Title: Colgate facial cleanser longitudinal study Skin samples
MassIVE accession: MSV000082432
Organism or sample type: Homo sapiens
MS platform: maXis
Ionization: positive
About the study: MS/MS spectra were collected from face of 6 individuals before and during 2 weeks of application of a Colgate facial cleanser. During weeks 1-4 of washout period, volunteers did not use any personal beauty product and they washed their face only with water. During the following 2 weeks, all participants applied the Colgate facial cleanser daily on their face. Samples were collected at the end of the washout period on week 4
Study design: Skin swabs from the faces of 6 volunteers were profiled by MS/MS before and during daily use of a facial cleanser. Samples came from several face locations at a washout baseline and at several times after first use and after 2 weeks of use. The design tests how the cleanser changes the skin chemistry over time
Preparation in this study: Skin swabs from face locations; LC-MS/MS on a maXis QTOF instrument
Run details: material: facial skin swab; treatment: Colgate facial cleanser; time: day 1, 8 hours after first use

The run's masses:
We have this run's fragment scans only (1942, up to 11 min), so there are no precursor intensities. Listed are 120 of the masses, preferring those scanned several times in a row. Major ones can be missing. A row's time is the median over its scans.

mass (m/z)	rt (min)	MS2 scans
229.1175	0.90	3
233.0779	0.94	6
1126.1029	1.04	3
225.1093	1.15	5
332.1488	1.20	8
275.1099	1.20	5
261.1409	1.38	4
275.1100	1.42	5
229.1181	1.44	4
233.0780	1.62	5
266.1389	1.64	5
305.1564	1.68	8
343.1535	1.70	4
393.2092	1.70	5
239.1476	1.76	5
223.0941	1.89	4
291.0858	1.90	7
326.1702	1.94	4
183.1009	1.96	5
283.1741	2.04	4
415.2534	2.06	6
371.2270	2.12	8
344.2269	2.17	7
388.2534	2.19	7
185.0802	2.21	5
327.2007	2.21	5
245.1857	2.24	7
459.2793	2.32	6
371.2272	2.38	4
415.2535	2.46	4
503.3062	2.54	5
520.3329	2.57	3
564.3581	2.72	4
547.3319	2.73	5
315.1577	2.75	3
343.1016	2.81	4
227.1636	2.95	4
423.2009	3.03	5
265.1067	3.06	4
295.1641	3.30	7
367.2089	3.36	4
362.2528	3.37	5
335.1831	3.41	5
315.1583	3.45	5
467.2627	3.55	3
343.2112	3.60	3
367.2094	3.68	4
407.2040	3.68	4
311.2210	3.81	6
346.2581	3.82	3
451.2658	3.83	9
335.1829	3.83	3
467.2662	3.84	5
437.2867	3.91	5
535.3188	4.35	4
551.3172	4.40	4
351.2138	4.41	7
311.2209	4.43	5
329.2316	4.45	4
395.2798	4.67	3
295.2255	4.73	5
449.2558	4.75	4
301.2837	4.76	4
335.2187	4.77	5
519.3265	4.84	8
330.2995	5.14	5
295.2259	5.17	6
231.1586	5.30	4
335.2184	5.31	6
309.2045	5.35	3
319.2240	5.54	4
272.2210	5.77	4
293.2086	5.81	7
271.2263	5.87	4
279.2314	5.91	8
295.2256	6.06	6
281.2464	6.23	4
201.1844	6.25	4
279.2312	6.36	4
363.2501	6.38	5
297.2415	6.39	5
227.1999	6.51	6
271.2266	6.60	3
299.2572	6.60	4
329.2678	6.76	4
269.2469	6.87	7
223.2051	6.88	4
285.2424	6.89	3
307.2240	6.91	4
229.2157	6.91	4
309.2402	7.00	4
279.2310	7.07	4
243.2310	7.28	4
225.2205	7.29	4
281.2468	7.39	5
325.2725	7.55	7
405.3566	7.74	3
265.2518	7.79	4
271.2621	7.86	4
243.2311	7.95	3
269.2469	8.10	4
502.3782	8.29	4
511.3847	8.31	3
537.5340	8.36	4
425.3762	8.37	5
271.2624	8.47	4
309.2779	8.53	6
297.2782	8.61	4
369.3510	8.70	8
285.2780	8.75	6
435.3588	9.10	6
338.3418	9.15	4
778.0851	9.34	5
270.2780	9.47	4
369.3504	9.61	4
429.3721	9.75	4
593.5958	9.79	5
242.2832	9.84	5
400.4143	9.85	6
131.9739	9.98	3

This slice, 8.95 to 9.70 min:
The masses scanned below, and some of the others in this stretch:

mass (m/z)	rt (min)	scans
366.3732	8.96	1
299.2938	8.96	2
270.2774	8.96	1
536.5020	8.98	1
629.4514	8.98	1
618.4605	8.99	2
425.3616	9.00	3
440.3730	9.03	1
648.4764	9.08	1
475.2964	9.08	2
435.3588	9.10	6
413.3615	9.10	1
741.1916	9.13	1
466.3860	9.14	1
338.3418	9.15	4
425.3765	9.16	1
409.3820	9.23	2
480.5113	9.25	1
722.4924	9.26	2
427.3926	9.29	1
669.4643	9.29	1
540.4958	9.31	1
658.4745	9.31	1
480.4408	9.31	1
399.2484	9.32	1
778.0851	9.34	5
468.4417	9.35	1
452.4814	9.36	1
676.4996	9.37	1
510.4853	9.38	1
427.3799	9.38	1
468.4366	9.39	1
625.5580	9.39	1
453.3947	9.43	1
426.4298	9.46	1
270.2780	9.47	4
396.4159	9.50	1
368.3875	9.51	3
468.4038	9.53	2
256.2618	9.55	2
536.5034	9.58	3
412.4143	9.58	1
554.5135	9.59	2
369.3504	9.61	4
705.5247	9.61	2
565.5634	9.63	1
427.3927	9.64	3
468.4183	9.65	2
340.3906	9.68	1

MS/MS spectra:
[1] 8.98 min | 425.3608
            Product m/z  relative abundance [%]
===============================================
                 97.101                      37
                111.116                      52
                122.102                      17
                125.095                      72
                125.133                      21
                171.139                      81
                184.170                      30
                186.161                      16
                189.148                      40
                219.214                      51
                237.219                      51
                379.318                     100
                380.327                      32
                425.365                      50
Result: Ion formula probably C26H49O4+. Estimated probability 0.60.
Annotated peaks:
97.101 = C7H13+
111.116 = C8H15+
125.095 = C8H13O+
125.133 = C9H17+
171.139 = C10H19O2+
189.148 = C10H21O3+
237.219 = C16H29O+
379.318 = C24H43O3+ (loss of C2H6O)
425.365 = C26H49O4+ (precursor)

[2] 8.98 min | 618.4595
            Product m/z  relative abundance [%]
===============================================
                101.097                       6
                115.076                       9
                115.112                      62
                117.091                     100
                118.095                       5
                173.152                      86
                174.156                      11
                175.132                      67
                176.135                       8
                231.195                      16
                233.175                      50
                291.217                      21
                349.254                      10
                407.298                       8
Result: Candidate ion formulas, none certain: C33H64NO9+ 0.12. Fragments with one fitting formula: 115.076 C6H11O2+.

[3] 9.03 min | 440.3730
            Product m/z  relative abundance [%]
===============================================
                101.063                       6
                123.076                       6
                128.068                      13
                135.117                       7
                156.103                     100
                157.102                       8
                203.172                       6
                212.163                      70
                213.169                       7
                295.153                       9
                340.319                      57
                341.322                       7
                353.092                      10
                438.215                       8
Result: Ion formula probably C26H50NO4+. Estimated probability 0.81.
Annotated peaks:
135.117 = C10H15+
156.103 = C8H14NO2+
212.163 = C12H22NO2+
340.319 = C21H42NO2+

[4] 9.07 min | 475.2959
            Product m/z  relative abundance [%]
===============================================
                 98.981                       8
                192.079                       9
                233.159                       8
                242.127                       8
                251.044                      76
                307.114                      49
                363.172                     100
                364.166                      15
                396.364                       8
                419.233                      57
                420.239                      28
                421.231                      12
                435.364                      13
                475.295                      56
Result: Ion formula probably C28H44O4P+. Estimated probability 0.84. Class: Organic phosphoric acids and derivatives.
Annotated peaks:
363.172 = C20H28O4P+
419.233 = C24H36O4P+ (loss of C4H8)
475.295 = C28H44O4P+ (precursor)
Structure candidates for C28H43O4P [M+H]+, most likely first:
CC(C)(C)CC(C)(C)c1ccc(OP(=O)(O)Oc2ccc(C(C)(C)CC(C)(C)C)cc2)cc1 0.10
bis(2,4-ditert-butylphenyl) hydrogen phosphate, CC(C)(C)c1ccc(OP(=O)(O)Oc2ccc(C(C)(C)C)cc2C(C)(C)C)c(C(C)(C)C)c1 0.05
2-hexyldecyl diphenyl phosphate, CCCCCCCCC(CCCCCC)COP(=O)(Oc1ccccc1)Oc1ccccc1 0.04
none of these 0.81

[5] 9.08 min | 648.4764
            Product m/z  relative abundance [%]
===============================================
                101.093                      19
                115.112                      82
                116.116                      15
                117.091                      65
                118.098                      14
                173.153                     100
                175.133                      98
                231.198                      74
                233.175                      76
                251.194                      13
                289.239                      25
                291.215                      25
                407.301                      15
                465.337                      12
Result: Fragments with one fitting formula: 117.091 C6H13O2+.

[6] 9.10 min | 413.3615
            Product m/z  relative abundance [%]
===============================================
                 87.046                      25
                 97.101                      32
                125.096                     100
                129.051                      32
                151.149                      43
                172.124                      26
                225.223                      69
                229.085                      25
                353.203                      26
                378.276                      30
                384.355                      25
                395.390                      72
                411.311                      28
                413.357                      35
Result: Ion formula probably C25H49O4+. Some main peaks are unassigned, so the spectrum may be mixed.

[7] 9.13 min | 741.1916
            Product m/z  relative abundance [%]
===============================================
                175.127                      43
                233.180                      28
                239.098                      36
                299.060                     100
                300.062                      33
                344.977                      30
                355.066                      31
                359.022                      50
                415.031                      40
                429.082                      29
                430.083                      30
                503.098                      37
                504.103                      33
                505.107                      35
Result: Reads as siloxane background ion. This scan alone may not settle the call. Estimated probability 0.93.

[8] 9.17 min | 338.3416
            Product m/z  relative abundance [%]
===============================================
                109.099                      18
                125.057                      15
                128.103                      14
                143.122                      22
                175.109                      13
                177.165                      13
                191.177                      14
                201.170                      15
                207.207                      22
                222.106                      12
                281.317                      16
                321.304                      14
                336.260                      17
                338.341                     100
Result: Ion formula probably C22H44NO+. This scan alone may not settle the call.

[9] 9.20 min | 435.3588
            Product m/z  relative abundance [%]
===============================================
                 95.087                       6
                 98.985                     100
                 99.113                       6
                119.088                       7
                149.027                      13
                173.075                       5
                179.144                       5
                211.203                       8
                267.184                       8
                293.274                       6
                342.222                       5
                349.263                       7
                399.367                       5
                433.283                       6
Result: Tentatively Tris(2-ethylhexyl)phosphate, CCCCC(CC)COP(=O)(OCC(CC)CCCC)OCC(CC)CCCC (C24H51O4P, [M+H]+). Estimated probability 0.61.
Annotated peaks:
98.985 = H4O4P+
Structure candidates for C24H51O4P [M+H]+, most likely first:
Tris(2-ethylhexyl)phosphate, CCCCC(CC)COP(=O)(OCC(CC)CCCC)OCC(CC)CCCC 0.61
none of these 0.39

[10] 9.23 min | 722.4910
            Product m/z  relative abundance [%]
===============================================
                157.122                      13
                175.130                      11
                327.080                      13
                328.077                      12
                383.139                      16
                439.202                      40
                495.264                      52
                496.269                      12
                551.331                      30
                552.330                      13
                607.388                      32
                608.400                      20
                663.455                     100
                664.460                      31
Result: Ion formula probably C44H69NO5P+. Estimated probability 0.58.
Annotated peaks:
157.122 = C9H17O2+
439.202 = C26H32O4P+
495.264 = C30H40O4P+
551.331 = C34H48O4P+
607.388 = C38H56O4P+
663.455 = C42H64O4P+ (loss of C2H5NO)

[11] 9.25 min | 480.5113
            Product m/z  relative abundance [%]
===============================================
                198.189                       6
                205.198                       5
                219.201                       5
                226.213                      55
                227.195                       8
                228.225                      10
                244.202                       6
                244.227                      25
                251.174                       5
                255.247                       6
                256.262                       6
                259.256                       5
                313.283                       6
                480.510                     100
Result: Ion formula probably C32H66NO+. This scan alone may not settle the call.

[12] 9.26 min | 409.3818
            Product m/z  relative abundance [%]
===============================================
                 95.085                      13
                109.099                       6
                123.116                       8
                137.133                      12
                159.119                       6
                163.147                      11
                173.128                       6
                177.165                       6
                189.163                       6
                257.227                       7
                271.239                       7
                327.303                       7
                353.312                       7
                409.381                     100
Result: Composition C30H49+; not identified further. Estimated probability 0.94.
Annotated peaks:
95.085 = C7H11+
123.116 = C9H15+
137.133 = C10H17+
163.147 = C12H19+
177.165 = C13H21+
189.163 = C14H21+
257.227 = C19H29+
271.239 = C20H31+
327.303 = C24H39+ (loss of C6H10)
409.381 = C30H49+ (precursor)

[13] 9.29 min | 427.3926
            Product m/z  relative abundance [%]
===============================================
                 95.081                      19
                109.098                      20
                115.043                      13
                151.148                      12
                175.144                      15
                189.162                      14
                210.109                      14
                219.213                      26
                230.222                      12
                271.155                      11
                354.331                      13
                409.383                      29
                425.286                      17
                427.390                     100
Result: Composition C30H51O+; not identified further.

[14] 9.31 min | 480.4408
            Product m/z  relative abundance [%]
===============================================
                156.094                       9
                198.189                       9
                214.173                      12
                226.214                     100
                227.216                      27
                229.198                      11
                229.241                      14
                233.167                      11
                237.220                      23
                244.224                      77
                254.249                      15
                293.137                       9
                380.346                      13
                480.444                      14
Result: Ion formula probably C30H58NO3+. Some main peaks are unassigned, so the spectrum may be mixed.

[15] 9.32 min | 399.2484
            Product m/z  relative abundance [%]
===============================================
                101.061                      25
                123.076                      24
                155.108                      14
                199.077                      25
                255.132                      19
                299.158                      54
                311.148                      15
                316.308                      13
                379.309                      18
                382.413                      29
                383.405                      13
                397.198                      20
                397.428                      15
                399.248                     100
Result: Composition C18H40O7P+; not identified further. This scan alone may not settle the call. Some main peaks are unassigned, so the spectrum may be mixed.

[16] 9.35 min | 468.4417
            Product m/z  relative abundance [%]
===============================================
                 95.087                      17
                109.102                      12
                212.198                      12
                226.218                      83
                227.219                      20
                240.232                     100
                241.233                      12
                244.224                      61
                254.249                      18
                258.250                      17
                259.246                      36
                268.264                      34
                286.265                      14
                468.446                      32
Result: Ion formula probably C29H58NO3+. This scan alone may not settle the call.

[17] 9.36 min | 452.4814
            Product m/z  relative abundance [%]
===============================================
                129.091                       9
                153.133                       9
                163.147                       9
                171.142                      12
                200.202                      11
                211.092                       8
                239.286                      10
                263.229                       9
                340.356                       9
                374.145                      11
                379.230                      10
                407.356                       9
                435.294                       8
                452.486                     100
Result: Ion formula probably C30H62NO+. This scan alone may not settle the call.

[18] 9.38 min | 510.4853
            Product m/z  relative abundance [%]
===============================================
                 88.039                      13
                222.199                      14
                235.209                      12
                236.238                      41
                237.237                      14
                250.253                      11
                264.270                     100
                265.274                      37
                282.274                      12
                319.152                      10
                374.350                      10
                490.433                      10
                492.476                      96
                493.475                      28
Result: Likely formula C32H63NO3 ([M+H]+, ion C32H64NO3+). Estimated probability 0.84.
Annotated peaks:
88.039 = C3H6NO2+
236.238 = C16H30N+
250.253 = C17H32N+
264.270 = C18H34N+
492.476 = C32H62NO2+ (loss of H2O)

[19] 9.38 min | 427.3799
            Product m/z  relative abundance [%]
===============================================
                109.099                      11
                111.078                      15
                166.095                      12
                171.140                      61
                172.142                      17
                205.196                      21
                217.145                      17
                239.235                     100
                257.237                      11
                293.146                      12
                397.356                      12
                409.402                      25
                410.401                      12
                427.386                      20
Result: No annotation.

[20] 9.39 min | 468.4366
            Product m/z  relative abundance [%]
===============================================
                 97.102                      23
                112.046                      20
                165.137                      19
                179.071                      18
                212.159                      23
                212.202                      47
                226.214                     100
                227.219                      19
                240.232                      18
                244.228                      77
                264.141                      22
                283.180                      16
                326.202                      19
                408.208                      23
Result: Ion formula probably C29H58NO3+. This scan alone may not settle the call. Some main peaks are unassigned, so the spectrum may be mixed.

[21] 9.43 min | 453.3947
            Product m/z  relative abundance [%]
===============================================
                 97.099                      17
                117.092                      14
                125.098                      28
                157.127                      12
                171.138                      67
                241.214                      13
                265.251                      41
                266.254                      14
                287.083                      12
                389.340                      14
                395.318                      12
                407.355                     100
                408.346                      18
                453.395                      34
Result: Ion formula probably C28H53O4+.

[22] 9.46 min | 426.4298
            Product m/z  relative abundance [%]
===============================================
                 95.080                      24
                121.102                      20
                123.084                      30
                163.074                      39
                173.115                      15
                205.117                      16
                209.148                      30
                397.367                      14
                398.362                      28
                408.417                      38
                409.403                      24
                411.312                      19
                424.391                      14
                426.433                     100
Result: Ion formula probably C27H56NO2+.

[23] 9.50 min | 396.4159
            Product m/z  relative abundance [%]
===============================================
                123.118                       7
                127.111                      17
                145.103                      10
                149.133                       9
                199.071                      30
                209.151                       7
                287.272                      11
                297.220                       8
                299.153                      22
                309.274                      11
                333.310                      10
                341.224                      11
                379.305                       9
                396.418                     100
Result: Ion formula probably C26H54NO+. This scan alone may not settle the call.

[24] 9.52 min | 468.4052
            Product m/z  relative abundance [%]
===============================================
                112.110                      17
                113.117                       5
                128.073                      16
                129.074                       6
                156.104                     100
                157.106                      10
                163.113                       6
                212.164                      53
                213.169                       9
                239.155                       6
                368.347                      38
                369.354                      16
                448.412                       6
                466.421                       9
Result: Fragments with one fitting formula: 163.113 C11H15O+.

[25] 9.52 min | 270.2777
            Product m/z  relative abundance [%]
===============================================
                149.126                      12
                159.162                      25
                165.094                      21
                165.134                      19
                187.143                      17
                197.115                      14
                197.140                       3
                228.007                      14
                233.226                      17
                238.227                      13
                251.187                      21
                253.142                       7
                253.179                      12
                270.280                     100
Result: Composition C17H36NO+; not identified further. This scan alone may not settle the call.

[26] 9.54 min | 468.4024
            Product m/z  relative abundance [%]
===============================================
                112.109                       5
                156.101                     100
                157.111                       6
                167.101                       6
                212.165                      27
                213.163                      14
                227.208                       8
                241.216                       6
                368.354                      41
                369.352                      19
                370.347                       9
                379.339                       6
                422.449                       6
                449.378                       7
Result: Ion formula probably C28H54NO4+. Estimated probability 0.58.
Annotated peaks:
156.101 = C8H14NO2+
212.165 = C12H22NO2+
213.163 = C16H21+
241.216 = C15H29O2+
368.354 = C23H46NO2+
369.352 = C27H45+
370.347 = C26H44N+

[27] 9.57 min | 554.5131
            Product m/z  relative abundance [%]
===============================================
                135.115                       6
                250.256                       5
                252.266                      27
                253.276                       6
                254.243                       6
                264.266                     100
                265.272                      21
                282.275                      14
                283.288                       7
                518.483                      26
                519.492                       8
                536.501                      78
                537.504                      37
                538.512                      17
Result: Likely formula C34H67NO4 ([M+H]+, ion C34H68NO4+). This scan alone may not settle the call. Estimated probability 0.93.
Annotated peaks:
135.115 = C10H15+
252.266 = C17H34N+
264.266 = C18H34N+
536.501 = C34H66NO3+ (loss of H2O)

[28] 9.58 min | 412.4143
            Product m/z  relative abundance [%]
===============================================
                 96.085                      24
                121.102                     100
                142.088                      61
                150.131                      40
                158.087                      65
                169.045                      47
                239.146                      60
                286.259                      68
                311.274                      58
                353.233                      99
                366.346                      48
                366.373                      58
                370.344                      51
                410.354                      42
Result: Precursor loses C2H6O to 366.373. Fragments with one fitting formula: 121.102 C9H13+.

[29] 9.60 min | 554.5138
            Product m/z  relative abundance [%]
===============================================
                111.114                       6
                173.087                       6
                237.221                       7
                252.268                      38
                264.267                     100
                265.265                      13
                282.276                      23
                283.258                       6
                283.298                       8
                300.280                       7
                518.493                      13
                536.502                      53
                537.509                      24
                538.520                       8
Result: Likely formula C34H67NO4 ([M+H]+, ion C34H68NO4+). Estimated probability 0.94.
Annotated peaks:
237.221 = C16H29O+
252.268 = C17H34N+
264.267 = C18H34N+
282.276 = C18H36NO+
283.298 = C19H39O+
518.493 = C34H64NO2+ (loss of 2 H2O)
536.502 = C34H66NO3+ (loss of H2O)

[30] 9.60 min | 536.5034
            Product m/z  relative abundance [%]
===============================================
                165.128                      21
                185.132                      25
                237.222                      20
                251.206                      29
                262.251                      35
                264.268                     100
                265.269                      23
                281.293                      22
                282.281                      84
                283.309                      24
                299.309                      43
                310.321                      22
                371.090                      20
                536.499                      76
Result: Elutes with scan 27, and together they fit one molecule, C34H67NO4, as [M+H]+ there and [M+H-H2O]+ here. Going by this scan only: ceramide; Cer 34:2;O2; C34H65NO3; [M+H]+.
Annotated peaks:
165.128 = C11H17O+
185.132 = C14H17+
237.222 = C16H29O+
262.251 = C18H32N+
264.268 = C18H34N+
282.281 = C18H36NO+
536.499 = C34H66NO3+ (precursor)

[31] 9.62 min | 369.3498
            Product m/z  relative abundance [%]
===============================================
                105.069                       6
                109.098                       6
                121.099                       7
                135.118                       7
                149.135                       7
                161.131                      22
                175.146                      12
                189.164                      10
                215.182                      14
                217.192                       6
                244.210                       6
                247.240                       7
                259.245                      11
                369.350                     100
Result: Composition C27H45+; not identified further.

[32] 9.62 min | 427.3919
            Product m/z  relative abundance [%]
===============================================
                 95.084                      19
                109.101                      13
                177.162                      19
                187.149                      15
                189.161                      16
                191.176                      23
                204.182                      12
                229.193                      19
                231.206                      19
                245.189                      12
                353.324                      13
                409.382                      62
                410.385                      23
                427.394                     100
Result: Composition C30H51O+; not identified further.

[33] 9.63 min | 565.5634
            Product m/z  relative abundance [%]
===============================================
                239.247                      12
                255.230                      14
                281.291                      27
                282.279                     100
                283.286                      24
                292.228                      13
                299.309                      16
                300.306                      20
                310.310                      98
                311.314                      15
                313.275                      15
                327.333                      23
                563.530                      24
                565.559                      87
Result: Candidate ion formulas, none certain: C36H73N2O2+ 0.11.

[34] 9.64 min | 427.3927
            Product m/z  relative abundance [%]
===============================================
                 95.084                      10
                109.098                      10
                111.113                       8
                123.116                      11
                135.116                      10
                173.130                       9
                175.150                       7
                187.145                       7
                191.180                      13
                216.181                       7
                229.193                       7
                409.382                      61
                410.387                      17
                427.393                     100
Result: Composition C30H51O+; not identified further. Estimated probability 1.00.
Annotated peaks:
95.084 = C7H11+
123.116 = C9H15+
135.116 = C10H15+
191.180 = C14H23+
229.193 = C17H25+
409.382 = C30H49+ (loss of H2O)
427.393 = C30H51O+ (precursor)

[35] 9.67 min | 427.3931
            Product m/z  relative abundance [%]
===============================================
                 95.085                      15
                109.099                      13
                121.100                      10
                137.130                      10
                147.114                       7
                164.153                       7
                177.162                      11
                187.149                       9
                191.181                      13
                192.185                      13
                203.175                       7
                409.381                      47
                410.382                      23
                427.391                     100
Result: Composition C30H51O+; not identified further. Estimated probability 1.00.
Annotated peaks:
95.085 = C7H11+
121.100 = C9H13+
177.162 = C13H21+
187.149 = C14H19+
409.381 = C30H49+ (loss of H2O)
427.391 = C30H51O+ (precursor)
Structure candidates for C30H50O [M+H]+, most likely first:
cycloartenol, CC(C)=CCCC(C)C1CCC2(C)C3CCC4C(C)(C)C(O)CCC45CC35CCC12C 0.07
obtusifoliol, C=C(CCC(C)C1CCC2(C)C3=C(CCC12C)C1(C)CCC(O)C(C)C1CC3)C(C)C 0.06
Isoarborinol, CC(C)C1CCC2C1(C)CCC1(C)C3CCC4C(C)(CCC(O)C4(C)C)C3=CCC21C 0.04
CC(C)=CCCC(C)C1CCC2(C)C3=C(CCC12C)C1(C)C(O)CCC(C)(C)C1CC3 0.04
none of these 0.79

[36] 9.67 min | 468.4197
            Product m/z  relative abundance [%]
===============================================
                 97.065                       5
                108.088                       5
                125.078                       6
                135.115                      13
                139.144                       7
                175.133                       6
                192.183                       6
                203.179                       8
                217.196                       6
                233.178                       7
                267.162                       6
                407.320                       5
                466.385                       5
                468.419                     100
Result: Composition C32H54NO+; not identified further. Another ion of the same compound would help confirm this.

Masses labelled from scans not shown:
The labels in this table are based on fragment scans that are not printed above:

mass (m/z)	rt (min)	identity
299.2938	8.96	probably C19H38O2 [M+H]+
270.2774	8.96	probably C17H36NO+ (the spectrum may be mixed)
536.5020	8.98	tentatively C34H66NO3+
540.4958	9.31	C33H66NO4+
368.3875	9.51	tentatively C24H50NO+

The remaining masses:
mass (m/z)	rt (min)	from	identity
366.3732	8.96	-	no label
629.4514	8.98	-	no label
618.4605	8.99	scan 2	no label
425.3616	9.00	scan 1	tentatively C26H49O4+
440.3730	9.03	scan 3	tentatively C26H50NO4+
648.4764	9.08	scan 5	no label
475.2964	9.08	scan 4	tentatively C28H44O4P+
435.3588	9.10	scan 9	tentatively Tris(2-ethylhexyl)phosphate, C24H51O4P [M+H]+, usually a lab contaminant
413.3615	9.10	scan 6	tentatively C25H49O4+ (the spectrum may be mixed)
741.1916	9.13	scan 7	probably a siloxane background ion
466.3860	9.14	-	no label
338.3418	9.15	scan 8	tentatively C22H44NO+
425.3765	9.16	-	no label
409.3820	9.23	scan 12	C30H49+
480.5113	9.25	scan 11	tentatively C32H66NO+
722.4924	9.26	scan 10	tentatively C44H69NO5P+
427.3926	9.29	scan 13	probably C30H51O+
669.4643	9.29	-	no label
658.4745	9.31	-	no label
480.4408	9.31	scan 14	tentatively C30H58NO3+ (the spectrum may be mixed)
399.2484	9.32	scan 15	probably C18H40O7P+ (the spectrum may be mixed)
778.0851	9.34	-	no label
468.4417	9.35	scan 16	tentatively C29H58NO3+
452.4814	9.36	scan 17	tentatively C30H62NO+
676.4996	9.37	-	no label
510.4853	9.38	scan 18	probably C32H63NO3 [M+H]+
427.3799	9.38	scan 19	no label
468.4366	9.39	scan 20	tentatively C29H58NO3+ (the spectrum may be mixed)
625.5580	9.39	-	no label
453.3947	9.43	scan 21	tentatively C28H53O4+
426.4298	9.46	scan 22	tentatively C27H56NO2+
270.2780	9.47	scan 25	probably C17H36NO+
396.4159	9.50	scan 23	tentatively C26H54NO+
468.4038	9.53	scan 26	tentatively C28H54NO4+
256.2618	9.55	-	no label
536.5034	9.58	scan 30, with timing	Cer 34:2;O2, C34H65NO3 [M+H]+, though it may just be [M+H-H2O]+ of the molecule that gives 554.5135 (C34H67NO4)
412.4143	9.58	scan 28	no label
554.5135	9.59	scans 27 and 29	probably C34H67NO4 [M+H]+
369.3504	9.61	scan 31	probably C27H45+
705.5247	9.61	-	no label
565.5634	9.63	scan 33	no label
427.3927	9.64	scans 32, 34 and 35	probably C30H51O+
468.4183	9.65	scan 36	probably C32H54NO+
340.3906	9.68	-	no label